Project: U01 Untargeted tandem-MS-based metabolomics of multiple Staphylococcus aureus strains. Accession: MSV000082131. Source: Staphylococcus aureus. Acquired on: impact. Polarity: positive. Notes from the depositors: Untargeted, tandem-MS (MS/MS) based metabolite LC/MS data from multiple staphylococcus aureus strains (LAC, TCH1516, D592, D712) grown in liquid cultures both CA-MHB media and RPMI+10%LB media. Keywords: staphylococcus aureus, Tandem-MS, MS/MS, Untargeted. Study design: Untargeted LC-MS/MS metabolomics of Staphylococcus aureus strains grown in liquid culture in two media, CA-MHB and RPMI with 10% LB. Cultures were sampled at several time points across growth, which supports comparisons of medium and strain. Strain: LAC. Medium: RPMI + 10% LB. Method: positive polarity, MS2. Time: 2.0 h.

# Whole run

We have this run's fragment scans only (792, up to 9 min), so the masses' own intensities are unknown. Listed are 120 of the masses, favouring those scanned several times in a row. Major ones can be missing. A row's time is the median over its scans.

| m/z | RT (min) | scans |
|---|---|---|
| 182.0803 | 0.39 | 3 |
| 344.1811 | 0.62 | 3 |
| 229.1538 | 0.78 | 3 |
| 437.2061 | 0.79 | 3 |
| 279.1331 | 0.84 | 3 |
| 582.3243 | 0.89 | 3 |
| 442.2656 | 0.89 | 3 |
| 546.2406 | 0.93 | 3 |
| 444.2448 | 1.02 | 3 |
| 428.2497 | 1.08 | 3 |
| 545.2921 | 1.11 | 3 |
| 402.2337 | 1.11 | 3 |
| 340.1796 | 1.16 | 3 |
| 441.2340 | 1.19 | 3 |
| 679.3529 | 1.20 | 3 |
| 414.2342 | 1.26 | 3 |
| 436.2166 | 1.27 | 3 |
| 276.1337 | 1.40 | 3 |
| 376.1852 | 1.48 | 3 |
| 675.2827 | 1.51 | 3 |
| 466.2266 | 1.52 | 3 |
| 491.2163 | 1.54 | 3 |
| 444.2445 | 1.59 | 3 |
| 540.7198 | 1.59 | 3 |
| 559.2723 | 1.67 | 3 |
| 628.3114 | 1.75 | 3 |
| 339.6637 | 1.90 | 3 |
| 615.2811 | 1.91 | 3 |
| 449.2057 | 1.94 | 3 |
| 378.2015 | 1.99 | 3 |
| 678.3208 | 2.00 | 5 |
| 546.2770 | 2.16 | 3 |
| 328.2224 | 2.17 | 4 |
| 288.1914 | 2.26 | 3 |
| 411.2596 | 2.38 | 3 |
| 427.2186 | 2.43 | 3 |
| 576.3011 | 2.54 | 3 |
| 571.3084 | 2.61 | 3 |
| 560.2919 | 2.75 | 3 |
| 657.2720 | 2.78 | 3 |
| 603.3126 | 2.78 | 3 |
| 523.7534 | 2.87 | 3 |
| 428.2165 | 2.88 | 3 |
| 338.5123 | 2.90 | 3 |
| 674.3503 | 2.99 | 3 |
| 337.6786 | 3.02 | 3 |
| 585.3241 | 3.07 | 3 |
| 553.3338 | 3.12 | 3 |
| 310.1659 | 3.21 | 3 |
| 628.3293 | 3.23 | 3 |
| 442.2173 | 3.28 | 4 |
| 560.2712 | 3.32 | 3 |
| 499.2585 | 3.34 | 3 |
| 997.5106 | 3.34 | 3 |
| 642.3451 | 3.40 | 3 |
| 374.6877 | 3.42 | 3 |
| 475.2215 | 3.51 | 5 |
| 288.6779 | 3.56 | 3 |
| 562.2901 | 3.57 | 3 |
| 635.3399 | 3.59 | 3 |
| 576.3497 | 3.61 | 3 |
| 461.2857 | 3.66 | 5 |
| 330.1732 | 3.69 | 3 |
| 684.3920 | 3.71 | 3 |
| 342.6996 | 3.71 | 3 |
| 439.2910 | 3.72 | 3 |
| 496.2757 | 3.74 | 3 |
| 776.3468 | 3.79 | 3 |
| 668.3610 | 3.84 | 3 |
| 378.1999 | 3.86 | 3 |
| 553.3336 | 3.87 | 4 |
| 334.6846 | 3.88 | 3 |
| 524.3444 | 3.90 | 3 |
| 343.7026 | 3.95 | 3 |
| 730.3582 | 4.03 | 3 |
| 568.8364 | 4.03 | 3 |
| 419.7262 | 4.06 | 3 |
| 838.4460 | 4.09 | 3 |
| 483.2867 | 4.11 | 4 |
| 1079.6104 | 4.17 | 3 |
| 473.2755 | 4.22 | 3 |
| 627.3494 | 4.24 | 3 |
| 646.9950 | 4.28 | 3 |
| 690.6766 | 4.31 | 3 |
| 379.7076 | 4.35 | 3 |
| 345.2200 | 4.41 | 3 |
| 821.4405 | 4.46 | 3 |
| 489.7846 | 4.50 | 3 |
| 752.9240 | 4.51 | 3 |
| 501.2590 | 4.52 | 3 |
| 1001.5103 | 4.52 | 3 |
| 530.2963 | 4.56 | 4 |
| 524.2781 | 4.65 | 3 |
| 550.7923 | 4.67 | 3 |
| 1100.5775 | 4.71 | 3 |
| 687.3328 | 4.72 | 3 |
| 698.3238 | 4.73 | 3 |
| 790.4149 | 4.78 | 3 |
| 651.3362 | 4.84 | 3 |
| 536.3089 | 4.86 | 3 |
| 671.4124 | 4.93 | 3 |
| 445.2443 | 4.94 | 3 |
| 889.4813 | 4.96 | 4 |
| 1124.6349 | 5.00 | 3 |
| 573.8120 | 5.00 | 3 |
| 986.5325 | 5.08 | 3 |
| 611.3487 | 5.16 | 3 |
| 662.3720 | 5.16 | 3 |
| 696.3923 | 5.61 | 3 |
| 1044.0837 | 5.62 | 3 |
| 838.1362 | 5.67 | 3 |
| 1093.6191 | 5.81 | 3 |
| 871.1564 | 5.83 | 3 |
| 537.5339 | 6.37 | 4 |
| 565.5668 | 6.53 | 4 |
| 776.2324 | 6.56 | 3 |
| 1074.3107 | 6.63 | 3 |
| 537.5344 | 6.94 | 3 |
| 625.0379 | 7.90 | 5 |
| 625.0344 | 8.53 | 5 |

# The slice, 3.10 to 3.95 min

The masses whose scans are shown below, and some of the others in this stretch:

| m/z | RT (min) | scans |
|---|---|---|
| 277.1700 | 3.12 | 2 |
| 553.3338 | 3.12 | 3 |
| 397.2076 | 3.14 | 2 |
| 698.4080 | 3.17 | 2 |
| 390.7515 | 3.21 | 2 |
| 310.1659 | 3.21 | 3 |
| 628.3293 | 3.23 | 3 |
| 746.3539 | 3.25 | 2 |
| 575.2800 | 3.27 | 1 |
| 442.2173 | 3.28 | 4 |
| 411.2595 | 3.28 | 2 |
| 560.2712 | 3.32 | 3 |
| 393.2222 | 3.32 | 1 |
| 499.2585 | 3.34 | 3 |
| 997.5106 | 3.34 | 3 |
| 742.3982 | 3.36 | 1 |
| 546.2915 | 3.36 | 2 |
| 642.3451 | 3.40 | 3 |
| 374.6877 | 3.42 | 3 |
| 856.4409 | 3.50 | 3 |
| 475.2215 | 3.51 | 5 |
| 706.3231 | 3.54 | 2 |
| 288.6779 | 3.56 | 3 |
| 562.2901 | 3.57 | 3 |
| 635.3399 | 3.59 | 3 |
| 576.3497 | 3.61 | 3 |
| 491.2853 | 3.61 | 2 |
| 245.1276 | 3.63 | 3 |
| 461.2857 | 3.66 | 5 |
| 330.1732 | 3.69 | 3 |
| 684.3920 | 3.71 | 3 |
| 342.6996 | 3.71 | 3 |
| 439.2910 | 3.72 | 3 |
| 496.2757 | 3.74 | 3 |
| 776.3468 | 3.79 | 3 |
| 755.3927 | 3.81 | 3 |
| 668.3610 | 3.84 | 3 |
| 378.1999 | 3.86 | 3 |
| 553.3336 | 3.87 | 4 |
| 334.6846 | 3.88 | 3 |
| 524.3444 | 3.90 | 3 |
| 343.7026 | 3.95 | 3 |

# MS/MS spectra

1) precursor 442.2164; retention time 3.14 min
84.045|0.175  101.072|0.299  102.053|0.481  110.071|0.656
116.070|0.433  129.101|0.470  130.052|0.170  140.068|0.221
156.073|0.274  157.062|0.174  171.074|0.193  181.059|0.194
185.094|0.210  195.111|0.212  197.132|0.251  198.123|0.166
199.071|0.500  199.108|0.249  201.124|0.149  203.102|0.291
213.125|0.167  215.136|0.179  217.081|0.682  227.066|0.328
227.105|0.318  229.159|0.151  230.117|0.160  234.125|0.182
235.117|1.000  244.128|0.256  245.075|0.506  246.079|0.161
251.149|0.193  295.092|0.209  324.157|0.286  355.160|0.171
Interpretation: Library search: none. Formula: undetermined. Fragments with one fitting formula: 116.070 C5H10NO2+, 84.045 C4H6NO+.

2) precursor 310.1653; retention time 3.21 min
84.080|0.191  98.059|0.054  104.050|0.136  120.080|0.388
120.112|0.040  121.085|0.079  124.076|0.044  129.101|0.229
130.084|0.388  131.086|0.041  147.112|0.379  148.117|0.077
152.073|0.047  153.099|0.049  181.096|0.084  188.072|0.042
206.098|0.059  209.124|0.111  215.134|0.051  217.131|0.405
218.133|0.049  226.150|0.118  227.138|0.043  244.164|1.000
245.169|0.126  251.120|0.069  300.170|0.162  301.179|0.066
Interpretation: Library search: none. Formula: undetermined. Fragments with one fitting formula: 120.080 C8H10N+, 84.080 C5H10N+.

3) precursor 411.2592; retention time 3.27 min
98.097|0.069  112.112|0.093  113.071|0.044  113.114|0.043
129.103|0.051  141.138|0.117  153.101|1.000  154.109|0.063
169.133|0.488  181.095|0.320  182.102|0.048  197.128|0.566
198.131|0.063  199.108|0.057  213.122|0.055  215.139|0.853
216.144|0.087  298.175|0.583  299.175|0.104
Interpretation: Likely formula C20H34N4O5 ([M+H]+, ion C20H35N4O5+).
Fragment ions: 298.175: C14H24N3O4+ loss of C6H11NO | 215.139: C10H19N2O3+ loss of C10H16N2O2 | 213.122: C10H17N2O3+ loss of C10H18N2O2 | 199.108: C9H15N2O3+ | 197.128: C10H17N2O2+ | 182.102: C6H16NO5+ | 181.095: C9H13N2O2+ | 169.133: C9H17N2O+ | 153.101: C8H13N2O+ | 141.138: C8H17N2+ | 129.103: C6H13N2O+ | 113.071: C5H9N2O+ | 112.112: C7H14N+

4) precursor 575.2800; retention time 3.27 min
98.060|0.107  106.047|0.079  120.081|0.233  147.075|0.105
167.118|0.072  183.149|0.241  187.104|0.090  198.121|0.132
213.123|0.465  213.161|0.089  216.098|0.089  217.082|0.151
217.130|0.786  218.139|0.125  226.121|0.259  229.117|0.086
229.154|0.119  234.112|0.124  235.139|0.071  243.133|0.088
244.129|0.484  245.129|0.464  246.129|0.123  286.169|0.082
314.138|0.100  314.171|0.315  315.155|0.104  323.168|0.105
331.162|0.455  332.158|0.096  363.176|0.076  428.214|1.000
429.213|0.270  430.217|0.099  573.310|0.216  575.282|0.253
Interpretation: Tentatively NC(=O)CCC(NC(=O)C1CCCN1C(=O)C1CCCN1C(=O)C(N)Cc1ccccc1)C(=O)NC(CO)C(=O)O or a related isomer (C27H38N6O8, [M+H]+). Likely class: Polypeptides.
Fragment ions: 575.282: precursor | 332.158: C17H22N3O4+ | 286.169: C8H24N5O6+ | 245.129: C19H17+ | 235.139: C8H19N4O4+ | 234.112: C13H16NO3+ | 229.154: C11H21N2O3+ | 226.121: C15H16NO+ | 213.161: C16H21+ | 213.123: C10H17N2O3+ | 198.121: C9H16N3O2+ | 183.149: C10H19N2O+ | 167.118: C9H15N2O+ | 147.075: C5H11N2O3+ | 120.081: C8H10N+ | 98.060: C5H8NO+
Ranked candidates for C27H38N6O8 [M+H]+: NC(=O)CCC(NC(=O)C1CCCN1C(=O)C1CCCN1C(=O)C(N)Cc1ccccc1)C(=O)NC(CO)C(=O)O: 0.41 | something else: 0.59

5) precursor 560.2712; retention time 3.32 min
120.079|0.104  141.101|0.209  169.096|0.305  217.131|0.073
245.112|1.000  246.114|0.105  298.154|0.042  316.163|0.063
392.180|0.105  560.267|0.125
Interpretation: [M+H]+ of C27H37N5O8; probably CC(N)C(=O)N1CCCC1C(=O)NC(Cc1ccccc1)C(=O)N1CCCC1C(=O)NC(CCC(=O)O)C(=O)O or a near isomer. Likely class: Polypeptides.
Fragment ions: 560.267: precursor | 316.163: C17H22N3O3+ | 298.154: C17H20N3O2+ | 245.112: C10H17N2O5+ | 169.096: C8H13N2O2+ | 141.101: C7H13N2O+ | 120.079: C8H10N+

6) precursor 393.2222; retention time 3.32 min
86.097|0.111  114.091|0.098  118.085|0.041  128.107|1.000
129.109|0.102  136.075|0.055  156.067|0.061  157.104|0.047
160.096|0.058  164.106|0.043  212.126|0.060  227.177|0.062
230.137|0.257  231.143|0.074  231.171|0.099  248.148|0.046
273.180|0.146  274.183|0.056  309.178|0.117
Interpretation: Ion formula probably C17H33N2O8+.
Fragment ions: 309.178: C16H25N2O4+ | 273.180: C13H25N2O4+ loss of C4H8O4 | 248.148: C11H22NO5+ loss of C6H11NO3 | 231.171: C16H23O+ | 230.137: C11H20NO4+ loss of C6H13NO4 | 212.126: C11H18NO3+ loss of C6H15NO5 | 164.106: C10H14NO+ | 160.096: C7H14NO3+ | 136.075: C8H10NO+ | 128.107: C7H14NO+ | 118.085: C5H12NO2+ | 114.091: C6H12NO+ | 86.097: C5H12N+

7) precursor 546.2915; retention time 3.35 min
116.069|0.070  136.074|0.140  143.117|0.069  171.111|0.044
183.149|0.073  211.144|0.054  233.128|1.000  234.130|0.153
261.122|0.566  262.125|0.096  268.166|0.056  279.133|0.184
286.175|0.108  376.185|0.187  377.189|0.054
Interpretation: Tentatively CC(N)C(=O)NC(C(=O)N1CCCC1C(=O)NC(Cc1ccc(O)cc1)C(=O)N1CCCC1C(=O)O)C(C)C or a related isomer (C27H39N5O7, [M+H]+). Likely class: Polypeptides.
Fragment ions: 286.175: C13H24N3O4+ | 279.133: C14H19N2O4+ | 261.122: C14H17N2O3+ | 233.128: C13H17N2O2+ | 211.144: C11H19N2O2+ | 183.149: C10H19N2O+ | 171.111: C8H15N2O2+ | 143.117: C7H15N2O+ | 116.069: C5H10NO2+

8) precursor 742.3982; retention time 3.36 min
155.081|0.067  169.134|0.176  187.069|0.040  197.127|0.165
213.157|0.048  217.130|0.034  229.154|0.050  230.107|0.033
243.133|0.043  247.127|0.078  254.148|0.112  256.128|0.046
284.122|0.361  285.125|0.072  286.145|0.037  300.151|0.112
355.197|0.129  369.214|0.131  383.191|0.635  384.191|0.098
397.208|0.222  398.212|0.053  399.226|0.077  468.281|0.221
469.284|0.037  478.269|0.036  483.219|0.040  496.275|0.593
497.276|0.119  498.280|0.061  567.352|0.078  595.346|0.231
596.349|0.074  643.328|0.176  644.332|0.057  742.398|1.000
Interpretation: Tentatively CCC(C)C(NC(=O)C(CCC(=O)O)NC(=O)CNC(=O)C1CCCN1C(=O)C(N)C(C)C)C(=O)NC(C(=O)NC(CCC(=O)O)C(=O)O)C(C)C or a related isomer (C33H55N7O12, [M+H]+).
Fragment ions: 742.398: precursor | 643.328: C28H47N6O11+ loss of C5H9NO | 369.214: C22H29N2O3+ | 254.148: C12H20N3O3+ | 229.154: C11H21N2O3+ | 213.157: C11H21N2O2+ | 197.127: C10H17N2O2+ | 155.081: C7H11N2O2+

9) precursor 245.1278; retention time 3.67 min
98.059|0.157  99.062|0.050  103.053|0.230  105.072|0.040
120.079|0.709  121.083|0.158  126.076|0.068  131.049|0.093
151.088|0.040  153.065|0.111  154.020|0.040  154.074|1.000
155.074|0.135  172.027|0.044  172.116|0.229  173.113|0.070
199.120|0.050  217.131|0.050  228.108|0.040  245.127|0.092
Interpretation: [M+H]+ of C14H16N2O2; probably cyclo(L-Phe-D-Pro), O=C1NC(Cc2ccccc2)C(=O)N2CCCC12 or a near isomer. Likely class: Carboxylic acids and derivatives.
Fragment ions: 245.127: precursor | 217.131: C13H17N2O+ loss of CO | 153.065: C7H9N2O2+ loss of C7H8 | 131.049: C9H7O+ loss of C5H10N2O | 120.079: C8H10N+ loss of C6H7NO2 | 103.053: C8H7+ loss of C6H10N2O2 | 98.059: C5H8NO+ loss of C9H9NO

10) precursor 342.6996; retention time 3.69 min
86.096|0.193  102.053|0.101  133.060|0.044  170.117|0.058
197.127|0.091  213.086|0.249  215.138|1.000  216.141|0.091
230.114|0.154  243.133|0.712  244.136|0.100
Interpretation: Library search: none. Formula: undetermined. Fragments with one fitting formula: 102.053 C4H8NO2+, 86.096 C5H12N+.

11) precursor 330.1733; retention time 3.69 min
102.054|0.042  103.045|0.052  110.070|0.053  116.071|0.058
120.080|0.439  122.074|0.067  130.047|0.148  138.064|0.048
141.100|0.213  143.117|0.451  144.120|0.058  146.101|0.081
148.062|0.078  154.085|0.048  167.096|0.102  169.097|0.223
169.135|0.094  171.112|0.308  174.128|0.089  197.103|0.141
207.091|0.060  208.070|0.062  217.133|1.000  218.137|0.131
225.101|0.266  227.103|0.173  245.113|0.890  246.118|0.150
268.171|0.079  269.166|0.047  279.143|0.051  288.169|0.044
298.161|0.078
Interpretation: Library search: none. Formula: undetermined. Fragments with one fitting formula: 120.080 C8H10N+, 116.071 C5H10NO2+.

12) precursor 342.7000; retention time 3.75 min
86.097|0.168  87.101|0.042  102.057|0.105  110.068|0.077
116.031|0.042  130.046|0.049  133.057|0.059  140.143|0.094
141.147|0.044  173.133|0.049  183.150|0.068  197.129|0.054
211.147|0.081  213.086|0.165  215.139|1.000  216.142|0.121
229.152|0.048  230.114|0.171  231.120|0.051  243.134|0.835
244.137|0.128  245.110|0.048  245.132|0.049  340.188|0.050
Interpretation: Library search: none. Formula: undetermined. Fragments with one fitting formula: 140.143 C9H18N+, 86.097 C5H12N+.

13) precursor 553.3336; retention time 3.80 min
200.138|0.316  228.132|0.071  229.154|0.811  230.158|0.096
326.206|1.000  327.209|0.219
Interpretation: Tentatively CCC(C)C(NC(=O)C(N)CC(N)=O)C(=O)N1CCCC1C(=O)N1CCCC1C(=O)NC(CC(C)C)C(=O)O or a related isomer (C26H44N6O7, [M+H]+). Likely class: Polypeptides.
Fragment ions: 326.206: C16H28N3O4+ | 229.154: C11H21N2O3+ | 228.132: C10H18N3O3+ | 200.138: C9H18N3O2+

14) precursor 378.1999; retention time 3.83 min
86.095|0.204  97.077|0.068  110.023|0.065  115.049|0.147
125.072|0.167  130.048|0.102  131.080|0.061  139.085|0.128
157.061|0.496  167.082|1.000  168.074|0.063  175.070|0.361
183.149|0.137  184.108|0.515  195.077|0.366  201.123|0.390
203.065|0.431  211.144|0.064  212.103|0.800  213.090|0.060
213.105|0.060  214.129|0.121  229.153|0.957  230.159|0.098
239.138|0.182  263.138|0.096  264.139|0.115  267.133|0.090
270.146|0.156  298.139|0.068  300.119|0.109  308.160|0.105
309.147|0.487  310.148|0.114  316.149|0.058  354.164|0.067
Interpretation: Likely magnesium adduct ion: MgC18H30N2O5+.

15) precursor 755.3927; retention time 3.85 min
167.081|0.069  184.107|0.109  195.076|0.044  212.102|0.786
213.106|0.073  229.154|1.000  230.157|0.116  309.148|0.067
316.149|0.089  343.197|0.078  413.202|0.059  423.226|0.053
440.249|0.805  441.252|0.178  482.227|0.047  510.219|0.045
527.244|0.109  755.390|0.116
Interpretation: Likely formula C33H54N8O12 ([M+H]+, ion C33H55N8O12+).
Fragment ions: 755.390: precursor | 510.219: C22H32N5O9+ | 229.154: C11H21N2O3+ | 212.102: C9H14N3O3+ | 195.076: C9H11N2O3+ | 184.107: C8H14N3O2+ | 167.081: C8H11N2O2+

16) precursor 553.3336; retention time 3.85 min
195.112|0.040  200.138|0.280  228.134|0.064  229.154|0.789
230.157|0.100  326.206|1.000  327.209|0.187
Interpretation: Tentatively CCC(C)C(NC(=O)C(N)CC(N)=O)C(=O)N1CCCC1C(=O)N1CCCC1C(=O)NC(CC(C)C)C(=O)O or a related isomer (C26H44N6O7, [M+H]+). Likely class: Polypeptides.
Fragment ions: 229.154: C11H21N2O3+ | 228.134: C10H18N3O3+ | 200.138: C9H18N3O2+ | 195.112: C10H15N2O2+

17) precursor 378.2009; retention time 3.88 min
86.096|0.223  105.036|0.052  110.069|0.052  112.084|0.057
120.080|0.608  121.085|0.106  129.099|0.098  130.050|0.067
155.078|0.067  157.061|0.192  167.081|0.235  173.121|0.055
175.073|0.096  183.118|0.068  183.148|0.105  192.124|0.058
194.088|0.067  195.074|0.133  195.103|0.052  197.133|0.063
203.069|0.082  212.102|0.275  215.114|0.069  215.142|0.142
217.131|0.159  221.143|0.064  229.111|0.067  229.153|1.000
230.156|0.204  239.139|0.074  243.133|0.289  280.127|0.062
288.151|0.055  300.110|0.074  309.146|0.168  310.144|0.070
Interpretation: Ion formula probably C19H28N3O5+. This scan alone may not settle the call.
Fragment ions: 288.151: C12H22N3O5+ loss of C7H6 | 280.127: C13H18N3O4+ loss of C6H10O | 243.133: C11H19N2O4+ loss of C8H9NO | 229.153: C11H21N2O3+ loss of C8H7NO2 | 217.131: C13H17N2O+ loss of C6H11NO4 | 215.142: C15H19O+ loss of C4H9N3O4 | 212.102: C9H14N3O3+ loss of C10H14O2 | 203.069: C12H11O3+ loss of C7H17N3O2 | 197.133: C15H17+ loss of C4H11N3O5 | 195.074: C9H11N2O3+ loss of C10H17NO2 | 183.148: C10H19N2O+ loss of C9H9NO4 | 167.081: C8H11N2O2+ | 157.061: C6H9N2O3+ | 130.050: C5H8NO3+ | 120.080: C8H10N+ | 86.096: C5H12N+

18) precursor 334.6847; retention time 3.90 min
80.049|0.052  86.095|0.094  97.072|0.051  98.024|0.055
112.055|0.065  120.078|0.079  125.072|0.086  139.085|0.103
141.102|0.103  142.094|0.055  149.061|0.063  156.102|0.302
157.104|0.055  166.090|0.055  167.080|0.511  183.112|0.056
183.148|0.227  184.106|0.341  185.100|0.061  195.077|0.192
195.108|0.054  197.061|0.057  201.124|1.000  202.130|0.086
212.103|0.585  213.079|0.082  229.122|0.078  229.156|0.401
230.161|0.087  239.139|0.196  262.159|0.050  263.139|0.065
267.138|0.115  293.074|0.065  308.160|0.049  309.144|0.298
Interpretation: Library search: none. Formula: undetermined. Fragments with one fitting formula: 98.024 C4H4NO2+, 86.095 C5H12N+, 80.049 C5H6N+.

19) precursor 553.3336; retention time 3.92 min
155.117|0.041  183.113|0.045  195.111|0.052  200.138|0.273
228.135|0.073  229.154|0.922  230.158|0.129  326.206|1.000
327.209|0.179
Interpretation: Tentatively CCC(C)C(NC(=O)C(N)CC(N)=O)C(=O)N1CCCC1C(=O)N1CCCC1C(=O)NC(CC(C)C)C(=O)O or a related isomer (C26H44N6O7, [M+H]+). Likely class: Polypeptides.
Fragment ions: 229.154: C11H21N2O3+ | 200.138: C9H18N3O2+ | 195.111: C10H15N2O2+ | 183.113: C9H15N2O2+ | 155.117: C8H15N2O+

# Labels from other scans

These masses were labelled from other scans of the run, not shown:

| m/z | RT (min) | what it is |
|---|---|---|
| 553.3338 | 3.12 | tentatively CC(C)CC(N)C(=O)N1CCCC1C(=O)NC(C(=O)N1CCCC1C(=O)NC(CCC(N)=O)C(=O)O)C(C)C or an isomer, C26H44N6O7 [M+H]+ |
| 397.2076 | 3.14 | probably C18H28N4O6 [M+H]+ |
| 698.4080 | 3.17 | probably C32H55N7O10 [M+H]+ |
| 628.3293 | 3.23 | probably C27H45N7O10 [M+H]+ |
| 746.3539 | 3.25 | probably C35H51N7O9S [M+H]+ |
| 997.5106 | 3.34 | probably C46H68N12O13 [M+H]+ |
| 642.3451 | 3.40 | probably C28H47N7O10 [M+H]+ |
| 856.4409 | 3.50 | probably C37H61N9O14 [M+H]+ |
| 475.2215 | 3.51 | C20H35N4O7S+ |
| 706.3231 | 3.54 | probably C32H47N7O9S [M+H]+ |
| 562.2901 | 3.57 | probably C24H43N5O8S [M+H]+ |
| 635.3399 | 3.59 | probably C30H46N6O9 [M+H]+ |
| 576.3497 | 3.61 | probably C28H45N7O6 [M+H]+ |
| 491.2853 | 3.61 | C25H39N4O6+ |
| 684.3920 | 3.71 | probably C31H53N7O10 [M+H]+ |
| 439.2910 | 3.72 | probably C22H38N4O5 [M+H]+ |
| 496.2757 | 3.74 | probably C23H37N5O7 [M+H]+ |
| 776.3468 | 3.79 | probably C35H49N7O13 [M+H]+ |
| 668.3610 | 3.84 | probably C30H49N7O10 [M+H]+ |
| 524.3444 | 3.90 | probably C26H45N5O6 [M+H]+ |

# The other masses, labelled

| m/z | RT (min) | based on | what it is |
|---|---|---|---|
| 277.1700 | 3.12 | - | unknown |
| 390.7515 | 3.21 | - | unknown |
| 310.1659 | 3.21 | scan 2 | unknown |
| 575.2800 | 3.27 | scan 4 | tentatively NC(=O)CCC(NC(=O)C1CCCN1C(=O)C1CCCN1C(=O)C(N)Cc1ccccc1)C(=O)NC(CO)C(=O)O or an isomer, C27H38N6O8 [M+H]+ |
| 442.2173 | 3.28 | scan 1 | unknown |
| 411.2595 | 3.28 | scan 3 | probably C20H34N4O5 [M+H]+ |
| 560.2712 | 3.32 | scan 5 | likely CC(N)C(=O)N1CCCC1C(=O)NC(Cc1ccccc1)C(=O)N1CCCC1C(=O)NC(CCC(=O)O)C(=O)O or an isomer, C27H37N5O8 [M+H]+ |
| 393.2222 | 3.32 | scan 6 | tentatively C17H33N2O8+ |
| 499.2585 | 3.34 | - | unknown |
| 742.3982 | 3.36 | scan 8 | tentatively CCC(C)C(NC(=O)C(CCC(=O)O)NC(=O)CNC(=O)C1CCCN1C(=O)C(N)C(C)C)C(=O)NC(C(=O)NC(CCC(=O)O)C(=O)O)C(C)C or an isomer, C33H55N7O12 [M+H]+ |
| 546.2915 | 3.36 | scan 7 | tentatively CC(N)C(=O)NC(C(=O)N1CCCC1C(=O)NC(Cc1ccc(O)cc1)C(=O)N1CCCC1C(=O)O)C(C)C or an isomer, C27H39N5O7 [M+H]+ |
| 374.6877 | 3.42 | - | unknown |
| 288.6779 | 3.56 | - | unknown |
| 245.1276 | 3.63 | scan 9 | likely cyclo(L-Phe-D-Pro) or an isomer, C14H16N2O2 [M+H]+ |
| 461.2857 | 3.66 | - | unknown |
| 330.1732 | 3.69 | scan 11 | unknown |
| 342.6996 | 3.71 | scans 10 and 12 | unknown |
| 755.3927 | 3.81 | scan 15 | probably C33H54N8O12 [M+H]+ |
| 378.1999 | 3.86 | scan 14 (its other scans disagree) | probably a magnesium adduct ion |
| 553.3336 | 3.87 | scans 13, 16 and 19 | tentatively CCC(C)C(NC(=O)C(N)CC(N)=O)C(=O)N1CCCC1C(=O)N1CCCC1C(=O)NC(CC(C)C)C(=O)O or an isomer, C26H44N6O7 [M+H]+ |
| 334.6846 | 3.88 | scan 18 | unknown |
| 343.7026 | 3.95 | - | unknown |